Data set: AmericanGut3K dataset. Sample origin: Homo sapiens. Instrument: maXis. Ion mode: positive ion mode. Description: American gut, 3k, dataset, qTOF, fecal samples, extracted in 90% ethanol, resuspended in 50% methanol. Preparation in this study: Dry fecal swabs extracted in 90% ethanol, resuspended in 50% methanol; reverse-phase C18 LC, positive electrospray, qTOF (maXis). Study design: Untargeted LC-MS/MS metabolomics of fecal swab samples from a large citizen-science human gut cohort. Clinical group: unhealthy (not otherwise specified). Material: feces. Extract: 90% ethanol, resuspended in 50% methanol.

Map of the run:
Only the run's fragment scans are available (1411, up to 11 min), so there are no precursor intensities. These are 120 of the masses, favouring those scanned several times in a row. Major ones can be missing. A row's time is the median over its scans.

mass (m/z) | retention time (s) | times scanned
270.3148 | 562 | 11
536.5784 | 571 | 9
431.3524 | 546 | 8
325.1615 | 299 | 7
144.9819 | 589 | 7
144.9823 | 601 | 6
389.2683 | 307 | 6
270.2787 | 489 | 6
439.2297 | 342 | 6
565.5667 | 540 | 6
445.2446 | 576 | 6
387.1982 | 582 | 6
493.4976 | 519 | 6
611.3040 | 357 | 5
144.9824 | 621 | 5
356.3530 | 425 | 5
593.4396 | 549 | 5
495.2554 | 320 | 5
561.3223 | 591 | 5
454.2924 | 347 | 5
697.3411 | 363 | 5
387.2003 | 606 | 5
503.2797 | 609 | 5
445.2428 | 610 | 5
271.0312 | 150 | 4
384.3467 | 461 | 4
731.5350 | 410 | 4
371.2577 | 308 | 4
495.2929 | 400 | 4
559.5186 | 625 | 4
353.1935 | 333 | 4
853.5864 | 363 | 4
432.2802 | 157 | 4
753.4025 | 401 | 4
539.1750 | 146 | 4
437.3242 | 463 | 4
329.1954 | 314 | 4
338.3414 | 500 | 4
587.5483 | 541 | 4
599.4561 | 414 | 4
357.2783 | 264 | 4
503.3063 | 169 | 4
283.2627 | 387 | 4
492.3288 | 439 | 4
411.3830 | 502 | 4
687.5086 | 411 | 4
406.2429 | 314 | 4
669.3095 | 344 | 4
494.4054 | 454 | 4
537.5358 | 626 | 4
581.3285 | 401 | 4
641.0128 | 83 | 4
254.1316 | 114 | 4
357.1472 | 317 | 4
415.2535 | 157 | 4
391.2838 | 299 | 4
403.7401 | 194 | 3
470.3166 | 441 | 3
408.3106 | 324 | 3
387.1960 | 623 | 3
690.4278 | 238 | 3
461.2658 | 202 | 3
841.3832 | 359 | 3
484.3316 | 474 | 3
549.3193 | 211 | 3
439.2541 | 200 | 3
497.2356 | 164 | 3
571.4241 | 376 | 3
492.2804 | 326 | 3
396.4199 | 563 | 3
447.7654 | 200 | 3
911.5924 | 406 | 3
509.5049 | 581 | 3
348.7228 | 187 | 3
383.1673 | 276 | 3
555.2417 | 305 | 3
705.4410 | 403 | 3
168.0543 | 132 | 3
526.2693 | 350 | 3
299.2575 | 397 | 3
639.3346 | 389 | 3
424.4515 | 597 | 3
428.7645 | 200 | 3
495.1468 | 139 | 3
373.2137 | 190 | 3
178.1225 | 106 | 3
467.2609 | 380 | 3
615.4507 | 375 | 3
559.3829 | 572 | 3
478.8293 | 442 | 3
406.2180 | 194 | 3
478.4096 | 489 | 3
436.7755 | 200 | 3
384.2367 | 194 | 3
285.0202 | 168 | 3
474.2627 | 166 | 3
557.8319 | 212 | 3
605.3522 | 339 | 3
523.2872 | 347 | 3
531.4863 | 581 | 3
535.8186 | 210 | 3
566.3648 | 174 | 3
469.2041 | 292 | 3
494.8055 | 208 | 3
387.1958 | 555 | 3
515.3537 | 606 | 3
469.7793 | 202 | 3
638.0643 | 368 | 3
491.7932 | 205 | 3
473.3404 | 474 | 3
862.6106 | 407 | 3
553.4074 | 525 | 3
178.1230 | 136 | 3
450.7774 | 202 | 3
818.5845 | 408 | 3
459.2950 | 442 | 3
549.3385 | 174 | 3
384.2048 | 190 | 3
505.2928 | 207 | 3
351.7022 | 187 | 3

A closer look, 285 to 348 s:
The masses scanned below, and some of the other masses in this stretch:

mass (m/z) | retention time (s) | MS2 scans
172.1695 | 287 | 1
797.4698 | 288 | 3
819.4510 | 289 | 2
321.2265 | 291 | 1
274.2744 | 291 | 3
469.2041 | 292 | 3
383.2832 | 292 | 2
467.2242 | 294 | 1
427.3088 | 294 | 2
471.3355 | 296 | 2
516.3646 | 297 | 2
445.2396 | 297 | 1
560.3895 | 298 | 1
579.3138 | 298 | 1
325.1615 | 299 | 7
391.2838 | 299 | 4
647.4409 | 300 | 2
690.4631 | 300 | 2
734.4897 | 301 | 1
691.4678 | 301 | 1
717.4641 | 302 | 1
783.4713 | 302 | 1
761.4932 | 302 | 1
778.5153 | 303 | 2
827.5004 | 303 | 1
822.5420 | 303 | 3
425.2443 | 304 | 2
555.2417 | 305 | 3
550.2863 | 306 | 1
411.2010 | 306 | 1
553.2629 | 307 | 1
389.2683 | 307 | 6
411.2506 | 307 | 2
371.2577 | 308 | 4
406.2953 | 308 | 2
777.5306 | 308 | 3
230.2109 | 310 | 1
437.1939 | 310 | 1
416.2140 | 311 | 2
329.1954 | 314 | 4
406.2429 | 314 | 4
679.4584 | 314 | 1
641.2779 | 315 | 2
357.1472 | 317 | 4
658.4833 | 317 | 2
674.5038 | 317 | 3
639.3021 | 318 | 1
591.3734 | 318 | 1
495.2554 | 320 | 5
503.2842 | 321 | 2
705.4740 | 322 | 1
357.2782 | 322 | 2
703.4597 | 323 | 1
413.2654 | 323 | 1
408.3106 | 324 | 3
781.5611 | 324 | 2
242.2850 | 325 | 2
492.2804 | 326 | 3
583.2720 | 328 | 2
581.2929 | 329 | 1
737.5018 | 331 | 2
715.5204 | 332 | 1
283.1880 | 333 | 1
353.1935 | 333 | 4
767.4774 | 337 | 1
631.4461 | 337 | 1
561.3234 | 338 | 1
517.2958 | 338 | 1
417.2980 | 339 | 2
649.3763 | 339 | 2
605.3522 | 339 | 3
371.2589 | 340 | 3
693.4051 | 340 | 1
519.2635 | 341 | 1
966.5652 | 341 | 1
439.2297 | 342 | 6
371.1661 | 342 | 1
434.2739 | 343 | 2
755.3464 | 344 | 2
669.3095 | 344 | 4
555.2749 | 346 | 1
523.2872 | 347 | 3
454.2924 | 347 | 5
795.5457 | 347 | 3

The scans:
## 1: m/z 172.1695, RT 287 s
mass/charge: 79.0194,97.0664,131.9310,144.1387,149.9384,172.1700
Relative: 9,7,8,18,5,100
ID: Ion C10H22NO+, likely [M+H]+ of C10H21NO; structure open.

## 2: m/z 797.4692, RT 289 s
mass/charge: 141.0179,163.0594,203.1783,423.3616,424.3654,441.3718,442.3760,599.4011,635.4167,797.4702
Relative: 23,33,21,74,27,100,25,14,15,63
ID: Tentatively Soyasaponin III, CC1(C)CC(O)C2(C)CCC3(C)C(=CCC4C5(C)CCC(OC6OC(C(=O)O)C(O)C(O)C6OC6OC(CO)C(O)C(O)C6O)C(C)(CO)C5CCC43C)C2C1 or a related isomer (C42H68O14, [M+H]+).
Ranked candidates for C42H68O14 [M+H]+: Soyasaponin III, CC1(C)CC(O)C2(C)CCC3(C)C(=CCC4C5(C)CCC(OC6OC(C(=O)O)C(O)C(O)C6OC6OC(CO)C(O)C(O)C6O)C(C)(CO)C5CCC43C)C2C1, p=0.38; CC1(C)CC2C3=CCC4C5(C)CCC(OC6OC(C(=O)O)C(O)C(O)C6OC6OC(CO)C(O)C(O)C6O)C(C)(CO)C5CCC4(C)C3(C)CCC2(C)CC1O, p=0.13; something else, p=0.49
Assigned peaks: 797.4702: C42H69O14+ (precursor); 635.4167: C36H59O9+ (C6H10O5 lost); 599.4011: C29H59O12+ (C13H10O2 lost); 441.3718: C30H49O2+; 423.3616: C30H47O+; 203.1783: C15H23+; 163.0594: C6H11O5+; 141.0179: C6H5O4+

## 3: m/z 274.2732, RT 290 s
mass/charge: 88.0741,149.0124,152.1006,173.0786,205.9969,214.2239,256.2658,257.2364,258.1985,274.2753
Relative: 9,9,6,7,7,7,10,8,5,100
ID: Tentative composition C16H36NO2+.

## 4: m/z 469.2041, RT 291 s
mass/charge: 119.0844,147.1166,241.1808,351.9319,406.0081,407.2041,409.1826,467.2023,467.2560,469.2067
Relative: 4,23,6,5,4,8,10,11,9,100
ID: Tentative composition C21H34NaO10+.

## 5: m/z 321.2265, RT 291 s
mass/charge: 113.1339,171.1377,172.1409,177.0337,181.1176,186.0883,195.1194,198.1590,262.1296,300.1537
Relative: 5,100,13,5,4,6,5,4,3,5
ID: [M+H]+ of C16H32O6, probably 2-[2-[2-(2-hydroxyethoxy)ethoxy]ethoxy]ethyl octanoate, CCCCCCCC(=O)OCCOCCOCCOCCO. A better scan would help confirm this.
Ranked candidates for C16H32O6 [M+H]+: 2-[2-[2-(2-hydroxyethoxy)ethoxy]ethoxy]ethyl octanoate, CCCCCCCC(=O)OCCOCCOCCOCCO, p=0.74; something else, p=0.26
Assigned peaks: 171.1377: C10H19O2+ (*CCOC(=O)CCCCCCC)

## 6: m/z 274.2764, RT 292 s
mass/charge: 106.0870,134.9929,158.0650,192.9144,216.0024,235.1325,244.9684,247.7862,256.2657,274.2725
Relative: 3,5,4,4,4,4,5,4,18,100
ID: Losses from the precursor: H2O to 256.2657. Low-mass fragments fit 106.0870 C4H12NO2+. No confident formula. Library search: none.

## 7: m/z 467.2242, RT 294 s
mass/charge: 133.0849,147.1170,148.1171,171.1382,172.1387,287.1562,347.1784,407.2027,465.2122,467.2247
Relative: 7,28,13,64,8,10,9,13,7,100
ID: Tentative composition C22H36NaO9+. A better scan would help confirm this.
Assigned peaks: 467.2247: C22H36NaO9+ (precursor); 407.2027: C20H32NaO7+ (C2H4O2 lost); 171.1382: C10H19O2+; 147.1170: C11H15+; 133.0849: C6H13O3+

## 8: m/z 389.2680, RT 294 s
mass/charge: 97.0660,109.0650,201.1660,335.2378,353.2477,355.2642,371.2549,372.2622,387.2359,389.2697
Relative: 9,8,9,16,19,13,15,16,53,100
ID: The ion is C24H37O4+.

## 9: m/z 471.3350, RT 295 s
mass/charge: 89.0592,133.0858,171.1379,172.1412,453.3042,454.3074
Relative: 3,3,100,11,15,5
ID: Tentative formulas, best first: C27H43N4O3+, score 0.15. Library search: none.

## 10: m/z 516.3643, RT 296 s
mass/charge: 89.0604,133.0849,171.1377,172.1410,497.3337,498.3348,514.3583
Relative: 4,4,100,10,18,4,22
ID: Tentative formulas, best first: C26H50N3O7+, score 0.13. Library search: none.

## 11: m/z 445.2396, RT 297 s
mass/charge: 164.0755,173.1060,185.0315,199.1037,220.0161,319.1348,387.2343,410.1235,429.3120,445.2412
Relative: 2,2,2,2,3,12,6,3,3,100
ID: The ion is C20H38NaO9+. A better scan would help confirm this.

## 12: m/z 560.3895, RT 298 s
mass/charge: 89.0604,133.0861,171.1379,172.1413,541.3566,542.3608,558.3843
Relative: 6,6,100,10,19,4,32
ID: Low-mass fragments fit 133.0861 C6H13O3+, 89.0604 C4H9O2+. No confident formula. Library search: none.

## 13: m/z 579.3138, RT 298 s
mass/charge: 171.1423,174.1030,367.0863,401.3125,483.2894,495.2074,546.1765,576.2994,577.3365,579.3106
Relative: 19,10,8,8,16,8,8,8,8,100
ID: Tentative composition C29H48NaO10+.

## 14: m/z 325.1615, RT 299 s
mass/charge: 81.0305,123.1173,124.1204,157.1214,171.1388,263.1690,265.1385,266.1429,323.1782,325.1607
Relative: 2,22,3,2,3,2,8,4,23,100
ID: Tentative composition C15H26NaO6+. A better scan would help confirm this.

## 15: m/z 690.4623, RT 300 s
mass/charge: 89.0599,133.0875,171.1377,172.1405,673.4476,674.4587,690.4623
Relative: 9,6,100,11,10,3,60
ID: Tentative composition C32H68NO14+. A better scan would help confirm this.
Ranked candidates for C32H64O14 [M+NH4]+: CCCCC(CC)C(=O)OCCOCCOCCOCCOCCOCCOCCOCCOCCOCCOOCCCCO, p=0.13; CCCCCCCC(=O)OCCOCCOCCOCCOCCOCCOCCOCCOCCOCCOCCOCCO, p=0.07; CCCCC(CC)C(=O)OCCOCCOCCOCCOCCOCCOCCOCCOCCOCCOCCOCCO, p=0.03; something else, p=0.77
Assigned peaks: 690.4623: C32H68NO14+ (precursor); 171.1377: C10H19O2+; 89.0599: C4H9O2+

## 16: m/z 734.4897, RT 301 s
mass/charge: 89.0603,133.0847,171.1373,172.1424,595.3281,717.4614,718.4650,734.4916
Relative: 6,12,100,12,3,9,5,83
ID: [M+NH4]+ of C34H68O15, probably CCCCCCCC(=O)OCCOCCOCCOCCOCCOCCOCCOCCOCCOCCOCCOCCOCCO. Likely class: Fatty Acyls.
Ranked candidates for C34H68O15 [M+NH4]+: CCCCCCCC(=O)OCCOCCOCCOCCOCCOCCOCCOCCOCCOCCOCCOCCOCCO, p=0.73; CCCCC(CC)C(=O)OCCOCCOCCOCCOCCOCCOCCOCCOCCOCCOCCOCCOCCO, p=0.04; something else, p=0.23
Assigned peaks: 734.4916: C34H72NO15+ (precursor); 717.4614: C34H69O15+ (NH3 lost); 171.1373: C10H19O2+ (*CCOC(=O)CCCCCCC); 133.0847: C6H13O3+ (*CCOCCOCCO); 89.0603: C4H9O2+ (*CCOCCO)

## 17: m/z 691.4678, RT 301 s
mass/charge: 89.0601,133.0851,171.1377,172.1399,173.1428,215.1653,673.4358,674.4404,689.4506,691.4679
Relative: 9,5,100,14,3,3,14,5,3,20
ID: [M+NH4]+ of C32H64O14, probably CCCCCCCC(=O)OCCOCCOCCOCCOCCOCCOCCOCCOCCOCCOCCOCCO. Likely class: Fatty Acyls. The selected precursor is its M+1 isotope peak.

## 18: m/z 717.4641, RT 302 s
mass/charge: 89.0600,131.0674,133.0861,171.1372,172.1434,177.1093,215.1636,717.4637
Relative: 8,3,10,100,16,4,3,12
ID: Appears at about the same time as scan 16, and the two masses fit one molecule, C34H68O15, as [M+NH4]+ there and [M+H]+ here. [M+H]+ of C34H68O15, probably CCCCCCCC(=O)OCCOCCOCCOCCOCCOCCOCCOCCOCCOCCOCCOCCOCCO. Likely class: Fatty Acyls.
Ranked candidates for C34H68O15 [M+H]+: CCCCCCCC(=O)OCCOCCOCCOCCOCCOCCOCCOCCOCCOCCOCCOCCOCCO, p=0.72; something else, p=0.28
Assigned peaks: 717.4637: C34H69O15+ (precursor); 171.1372: C10H19O2+ (*CCOC(=O)CCCCCCC); 133.0861: C6H13O3+ (*CCOCCOCCO); 89.0600: C4H9O2+ (*CCOCCO)

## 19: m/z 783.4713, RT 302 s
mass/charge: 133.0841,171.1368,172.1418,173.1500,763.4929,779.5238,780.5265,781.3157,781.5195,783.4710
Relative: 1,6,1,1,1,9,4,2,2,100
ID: Tentative composition C36H72NaO16+. A better scan would help confirm this.

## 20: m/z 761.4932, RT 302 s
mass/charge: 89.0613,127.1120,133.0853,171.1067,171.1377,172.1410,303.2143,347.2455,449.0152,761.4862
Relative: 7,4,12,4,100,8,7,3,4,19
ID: Tentative composition C36H73O16+. A better scan would help confirm this.
Ranked candidates for C36H72O16 [M+H]+: CCCCC(CC)C(=O)OCCOCCOCCOCCOCCOCCOCCOCCOCCOCCOCCOCCOCCOCCO, p=0.11; CCCCCCCC(=O)OCCOCCOCCOCCOCCOCCOCCOCCOCCOCCOCCOCCOCCOCCO, p=0.05; something else, p=0.84
Assigned peaks: 761.4862: C36H73O16+ (precursor); 303.2143: C16H31O5+; 171.1377: C10H19O2+; 133.0853: C6H13O3+

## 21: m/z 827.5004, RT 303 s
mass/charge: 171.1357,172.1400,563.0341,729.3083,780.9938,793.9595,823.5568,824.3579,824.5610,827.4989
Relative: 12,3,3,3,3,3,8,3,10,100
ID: Tentative composition C38H76NaO17+. This ion alone may not settle the call.

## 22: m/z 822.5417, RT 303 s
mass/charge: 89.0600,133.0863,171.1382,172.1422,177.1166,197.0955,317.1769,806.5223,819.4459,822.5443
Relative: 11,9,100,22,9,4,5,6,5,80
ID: Tentatively CCCCCCCC(=O)OCCOCCOCCOCCOCCOCCOCCOCCOCCOCCOCCOCCOCCOCCOCCO (C38H76O17, [M+NH4]+). Likely class: Fatty Acyls. A better scan would help confirm this.
Ranked candidates for C38H76O17 [M+NH4]+: CCCCCCCC(=O)OCCOCCOCCOCCOCCOCCOCCOCCOCCOCCOCCOCCOCCOCCOCCO, p=0.69; CCCCC(CC)C(=O)OCCOCCOCCOCCOCCOCCOCCOCCOCCOCCOCCOCCOCCOCCOCCO, p=0.03; something else, p=0.28
Assigned peaks: 822.5443: C38H80NO17+ (precursor); 197.0955: C14H13O+; 171.1382: C10H19O2+; 133.0863: C6H13O3+; 89.0600: C4H9O2+

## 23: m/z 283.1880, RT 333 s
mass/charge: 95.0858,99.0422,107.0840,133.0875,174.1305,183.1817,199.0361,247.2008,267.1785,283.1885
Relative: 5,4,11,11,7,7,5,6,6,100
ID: Tentative composition C14H28NaO4+. A better scan would help confirm this.

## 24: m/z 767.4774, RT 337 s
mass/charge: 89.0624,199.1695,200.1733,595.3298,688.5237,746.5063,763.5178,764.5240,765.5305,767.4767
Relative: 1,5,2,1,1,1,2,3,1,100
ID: Tentatively CCCCCCCCCC(=O)OCCOCCOCCOCCOCCOCCOCCOCCOCCOCCOCCOCCOCCO (C36H72O15, [M+Na]+).

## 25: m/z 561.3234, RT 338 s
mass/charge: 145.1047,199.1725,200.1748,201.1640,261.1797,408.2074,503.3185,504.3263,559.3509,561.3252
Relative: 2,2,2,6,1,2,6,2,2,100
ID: Tentative composition C26H50NaO11+. A better scan would help confirm this.

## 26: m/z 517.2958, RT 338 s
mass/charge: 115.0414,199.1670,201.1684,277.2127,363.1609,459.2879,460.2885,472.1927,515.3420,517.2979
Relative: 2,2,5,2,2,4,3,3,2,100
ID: Tentative composition C24H46NaO10+. A better scan would help confirm this.

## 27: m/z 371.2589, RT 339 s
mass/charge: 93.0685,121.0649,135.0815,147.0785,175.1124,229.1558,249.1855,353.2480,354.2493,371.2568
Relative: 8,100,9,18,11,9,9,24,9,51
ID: Tentatively 3-Oxochola-1,4-dien-24-oic Acid, CC(CCC(=O)O)C1CCC2C3CCC4=CC(=O)C=CC4(C)C3CCC12C (C24H34O3, [M+H]+). Likely class: Steroids and steroid derivatives.
Ranked candidates for C24H34O3 [M+H]+: 3-Oxochola-1,4-dien-24-oic Acid, CC(CCC(=O)O)C1CCC2C3CCC4=CC(=O)C=CC4(C)C3CCC12C, p=0.58; something else, p=0.42
Assigned peaks: 371.2568: C24H35O3+ (precursor); 353.2480: C24H33O2+ (H2O lost); 249.1855: C16H25O2+ (C8H10O lost); 175.1124: C12H15O+ (C12H20O2 lost); 121.0649: C8H9O+

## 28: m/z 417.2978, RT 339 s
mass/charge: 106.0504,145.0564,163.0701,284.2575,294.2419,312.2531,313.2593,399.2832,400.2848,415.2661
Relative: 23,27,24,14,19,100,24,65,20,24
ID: Ion C21H41N2O6+, likely [M+H]+ of C21H40N2O6; structure open. A better scan would help confirm this.
Ranked candidates for C21H40N2O6 [M+H]+: CCCCCCCCCCCCCC(O)CC(=O)NCC(=O)NC(CO)C(=O)O (in silico), p=0.13; CC(C)CCCCCCCCCCC(O)CC(=O)NCC(=O)NC(CO)C(=O)O (in silico), p=0.03; something else, p=0.84
Assigned peaks: 399.2832: C21H39N2O5+ (H2O lost); 312.2531: C18H34NO3+ (C3H7NO3 lost); 294.2419: C18H32NO2+ (C3H9NO4 lost); 284.2575: C17H34NO2+ (C4H7NO4 lost); 163.0701: C5H11N2O4+; 106.0504: C3H8NO3+

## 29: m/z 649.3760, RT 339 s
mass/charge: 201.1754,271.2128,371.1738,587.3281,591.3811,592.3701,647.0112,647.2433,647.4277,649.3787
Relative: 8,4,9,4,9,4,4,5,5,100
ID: Tentative composition C30H58NaO13+. A better scan would help confirm this.

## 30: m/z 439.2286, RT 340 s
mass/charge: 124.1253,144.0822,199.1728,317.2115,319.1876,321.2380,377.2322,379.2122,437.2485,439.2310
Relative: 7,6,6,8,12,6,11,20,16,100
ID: The ion is C21H36NaO8+. A better scan would help confirm this.

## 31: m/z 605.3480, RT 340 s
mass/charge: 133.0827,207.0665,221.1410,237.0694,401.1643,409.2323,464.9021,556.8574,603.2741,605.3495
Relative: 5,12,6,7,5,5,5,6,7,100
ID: The ion is C28H54NaO12+. A better scan would help confirm this.

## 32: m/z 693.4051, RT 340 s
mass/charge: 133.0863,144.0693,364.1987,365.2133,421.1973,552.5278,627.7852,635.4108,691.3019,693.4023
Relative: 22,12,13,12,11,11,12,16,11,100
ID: Tentative composition C32H62NaO14+. This ion alone may not settle the call.

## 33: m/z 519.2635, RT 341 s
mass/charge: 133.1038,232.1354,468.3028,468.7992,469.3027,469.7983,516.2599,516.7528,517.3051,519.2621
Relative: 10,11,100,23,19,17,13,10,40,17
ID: No confident formula. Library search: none.

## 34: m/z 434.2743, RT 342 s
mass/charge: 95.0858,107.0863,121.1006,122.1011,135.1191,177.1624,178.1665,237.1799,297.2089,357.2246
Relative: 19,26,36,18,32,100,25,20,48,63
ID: The ion is C21H40NO8+. A better scan would help confirm this.
Assigned peaks: 357.2246: C19H33O6+ (C2H7NO2 lost); 297.2089: C20H27NO+•; 177.1624: C13H21+; 121.1006: C9H13+; 107.0863: C8H11+; 95.0858: C7H11+

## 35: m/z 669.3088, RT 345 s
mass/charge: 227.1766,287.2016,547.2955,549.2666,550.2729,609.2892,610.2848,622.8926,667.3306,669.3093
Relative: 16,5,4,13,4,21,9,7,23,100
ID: Tentative composition C31H50NaO14+.
Assigned peaks: 669.3093: C31H50NaO14+ (precursor); 547.2955: C23H47O14+ (C8H3Na lost); 287.2016: C19H27O2+

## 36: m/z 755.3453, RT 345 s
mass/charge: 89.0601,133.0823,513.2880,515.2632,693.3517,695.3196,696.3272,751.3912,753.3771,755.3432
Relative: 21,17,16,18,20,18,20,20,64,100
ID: Tentative composition C35H56NaO16+. This ion alone may not settle the call.

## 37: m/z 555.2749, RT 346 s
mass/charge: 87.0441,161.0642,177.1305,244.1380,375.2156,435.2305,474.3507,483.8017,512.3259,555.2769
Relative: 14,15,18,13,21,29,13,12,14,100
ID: Tentative composition C26H44NaO11+. A better scan would help confirm this.

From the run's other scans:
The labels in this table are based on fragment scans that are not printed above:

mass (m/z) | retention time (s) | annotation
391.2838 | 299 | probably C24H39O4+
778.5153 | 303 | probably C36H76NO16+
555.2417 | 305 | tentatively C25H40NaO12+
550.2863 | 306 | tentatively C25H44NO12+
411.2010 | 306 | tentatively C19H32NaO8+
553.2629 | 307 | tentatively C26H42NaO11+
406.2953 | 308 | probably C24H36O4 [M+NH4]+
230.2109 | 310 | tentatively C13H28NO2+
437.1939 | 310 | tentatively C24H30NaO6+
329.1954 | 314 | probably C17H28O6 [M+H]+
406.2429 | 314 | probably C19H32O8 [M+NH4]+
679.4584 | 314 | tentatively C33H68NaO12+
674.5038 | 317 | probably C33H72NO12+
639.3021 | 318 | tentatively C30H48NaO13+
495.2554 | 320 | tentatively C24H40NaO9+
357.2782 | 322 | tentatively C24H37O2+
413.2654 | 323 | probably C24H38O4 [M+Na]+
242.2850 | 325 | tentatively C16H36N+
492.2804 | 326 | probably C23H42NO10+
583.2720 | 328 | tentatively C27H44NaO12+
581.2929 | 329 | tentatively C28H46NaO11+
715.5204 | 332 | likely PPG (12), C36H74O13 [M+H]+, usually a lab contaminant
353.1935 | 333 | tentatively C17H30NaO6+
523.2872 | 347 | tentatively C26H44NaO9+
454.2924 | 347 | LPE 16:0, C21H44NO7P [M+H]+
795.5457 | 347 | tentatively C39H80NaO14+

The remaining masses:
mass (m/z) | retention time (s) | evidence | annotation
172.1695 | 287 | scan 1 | probably C10H21NO [M+H]+
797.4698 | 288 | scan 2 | tentatively Soyasaponin III or an isomer, C42H68O14 [M+H]+
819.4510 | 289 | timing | probably [M+Na]+ of the molecule that gives 797.4698 (tentatively Soyasaponin III or an isomer)
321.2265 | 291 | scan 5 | likely 2-[2-[2-(2-hydroxyethoxy)ethoxy]ethoxy]ethyl octanoate, C16H32O6 [M+H]+, usually a lab contaminant
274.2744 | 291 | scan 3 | tentatively C16H36NO2+
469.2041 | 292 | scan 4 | tentatively C21H34NaO10+
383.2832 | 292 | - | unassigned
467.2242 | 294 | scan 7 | tentatively C22H36NaO9+
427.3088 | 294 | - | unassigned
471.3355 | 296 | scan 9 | unassigned
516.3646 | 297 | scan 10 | unassigned
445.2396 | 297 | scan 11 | probably C20H38NaO9+
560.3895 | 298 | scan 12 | unassigned
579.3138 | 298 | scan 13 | tentatively C29H48NaO10+
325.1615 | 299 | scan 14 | tentatively C15H26NaO6+
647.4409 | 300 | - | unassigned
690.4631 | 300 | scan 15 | tentatively C32H68NO14+
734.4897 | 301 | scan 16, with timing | probably [M+NH4]+ of the molecule that gives 717.4641 (C34H68O15), usually a lab contaminant
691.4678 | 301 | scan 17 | perhaps an isotope peak of C32H68NO14+
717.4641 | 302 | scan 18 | likely CCCCCCCC(=O)OCCOCCOCCOCCOCCOCCOCCOCCOCCOCCOCCOCCOCCO, C34H68O15 [M+H]+, usually a lab contaminant
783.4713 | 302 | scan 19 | tentatively C36H72NaO16+
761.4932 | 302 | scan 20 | tentatively C36H73O16+
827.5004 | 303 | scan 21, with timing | probably [M+Na]+ of the molecule that gives 822.5420 (C38H76O17), usually a lab contaminant
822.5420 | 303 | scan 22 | tentatively CCCCCCCC(=O)OCCOCCOCCOCCOCCOCCOCCOCCOCCOCCOCCOCCOCCOCCOCCO, C38H76O17 [M+NH4]+, usually a lab contaminant
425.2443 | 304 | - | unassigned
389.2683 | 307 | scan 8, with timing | probably [M+H]+ of the molecule that gives 406.2953 (C24H36O4)
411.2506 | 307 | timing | probably [M+Na]+ of the molecule that gives 406.2953 (C24H36O4)
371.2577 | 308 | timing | probably [M+H-H2O]+ of the molecule that gives 406.2953 (C24H36O4)
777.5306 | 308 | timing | probably [2M+H]+ of the molecule that gives 406.2953 (C24H36O4)
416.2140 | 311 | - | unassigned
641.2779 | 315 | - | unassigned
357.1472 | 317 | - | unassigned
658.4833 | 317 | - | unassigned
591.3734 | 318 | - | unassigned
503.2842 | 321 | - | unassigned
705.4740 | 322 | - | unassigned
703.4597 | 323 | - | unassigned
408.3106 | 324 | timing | probably [M+NH4]+ of the molecule that gives 413.2654 (C24H38O4)
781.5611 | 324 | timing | probably [2M+H]+ of the molecule that gives 413.2654 (C24H38O4)
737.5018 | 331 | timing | probably [M+Na]+ of the molecule that gives 715.5204 (likely PPG (12)), usually a lab contaminant
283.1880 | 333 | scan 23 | tentatively C14H28NaO4+
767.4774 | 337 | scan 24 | tentatively CCCCCCCCCC(=O)OCCOCCOCCOCCOCCOCCOCCOCCOCCOCCOCCOCCOCCO, C36H72O15 [M+Na]+, usually a lab contaminant
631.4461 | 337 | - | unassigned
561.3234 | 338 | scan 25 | tentatively C26H50NaO11+, in a PEG-type series, so probably a contaminant
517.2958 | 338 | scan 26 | tentatively C24H46NaO10+, in a PEG-type series, so probably a contaminant
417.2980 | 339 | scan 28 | probably C21H40N2O6 [M+H]+
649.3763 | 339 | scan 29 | tentatively C30H58NaO13+, in a PEG-type series, so probably a contaminant
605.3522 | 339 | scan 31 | probably C28H54NaO12+, in a PEG-type series, so probably a contaminant
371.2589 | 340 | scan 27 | tentatively 3-Oxochola-1,4-dien-24-oic Acid, C24H34O3 [M+H]+
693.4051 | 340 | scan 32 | tentatively C32H62NaO14+, in a PEG-type series, so probably a contaminant
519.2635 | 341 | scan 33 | unassigned
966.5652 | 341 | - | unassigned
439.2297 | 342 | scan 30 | probably C21H36NaO8+
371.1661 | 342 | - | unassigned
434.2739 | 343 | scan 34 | probably C21H40NO8+
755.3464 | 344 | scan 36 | tentatively C35H56NaO16+
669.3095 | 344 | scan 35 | tentatively C31H50NaO14+
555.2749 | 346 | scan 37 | tentatively C26H44NaO11+

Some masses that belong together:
- At 288 s, 2 masses probably come from one molecule, tentatively Soyasaponin III or an isomer (C42H68O14): 797.4698 [M+H]+ and 819.4510 [M+Na]+.
- At 302 s, 2 masses probably come from one molecule, likely CCCCCCCC(=O)OCCOCCOCCOCCOCCOCCOCCOCCOCCOCCOCCOCCOCCO (C34H68O15), usually a lab contaminant: 717.4641 [M+H]+ and 734.4897 [M+NH4]+.
- At 303 s, 2 masses probably come from one molecule, tentatively CCCCCCCC(=O)OCCOCCOCCOCCOCCOCCOCCOCCOCCOCCOCCOCCOCCOCCOCCO (C38H76O17), usually a lab contaminant: 822.5420 [M+NH4]+ and 827.5004 [M+Na]+.
- At 308 s, 5 masses probably come from one molecule, C24H36O4: 406.2953 [M+NH4]+, 389.2683 [M+H]+, 411.2506 [M+Na]+, 371.2577 [M+H-H2O]+ and 777.5306 [2M+H]+.
- At 323 s, 3 masses probably come from one molecule, C24H38O4: 413.2654 [M+Na]+, 408.3106 [M+NH4]+ and 781.5611 [2M+H]+.
- At 332 s, 2 masses probably come from one molecule, likely PPG (12) (C36H74O13), usually a lab contaminant: 715.5204 [M+H]+ and 737.5018 [M+Na]+.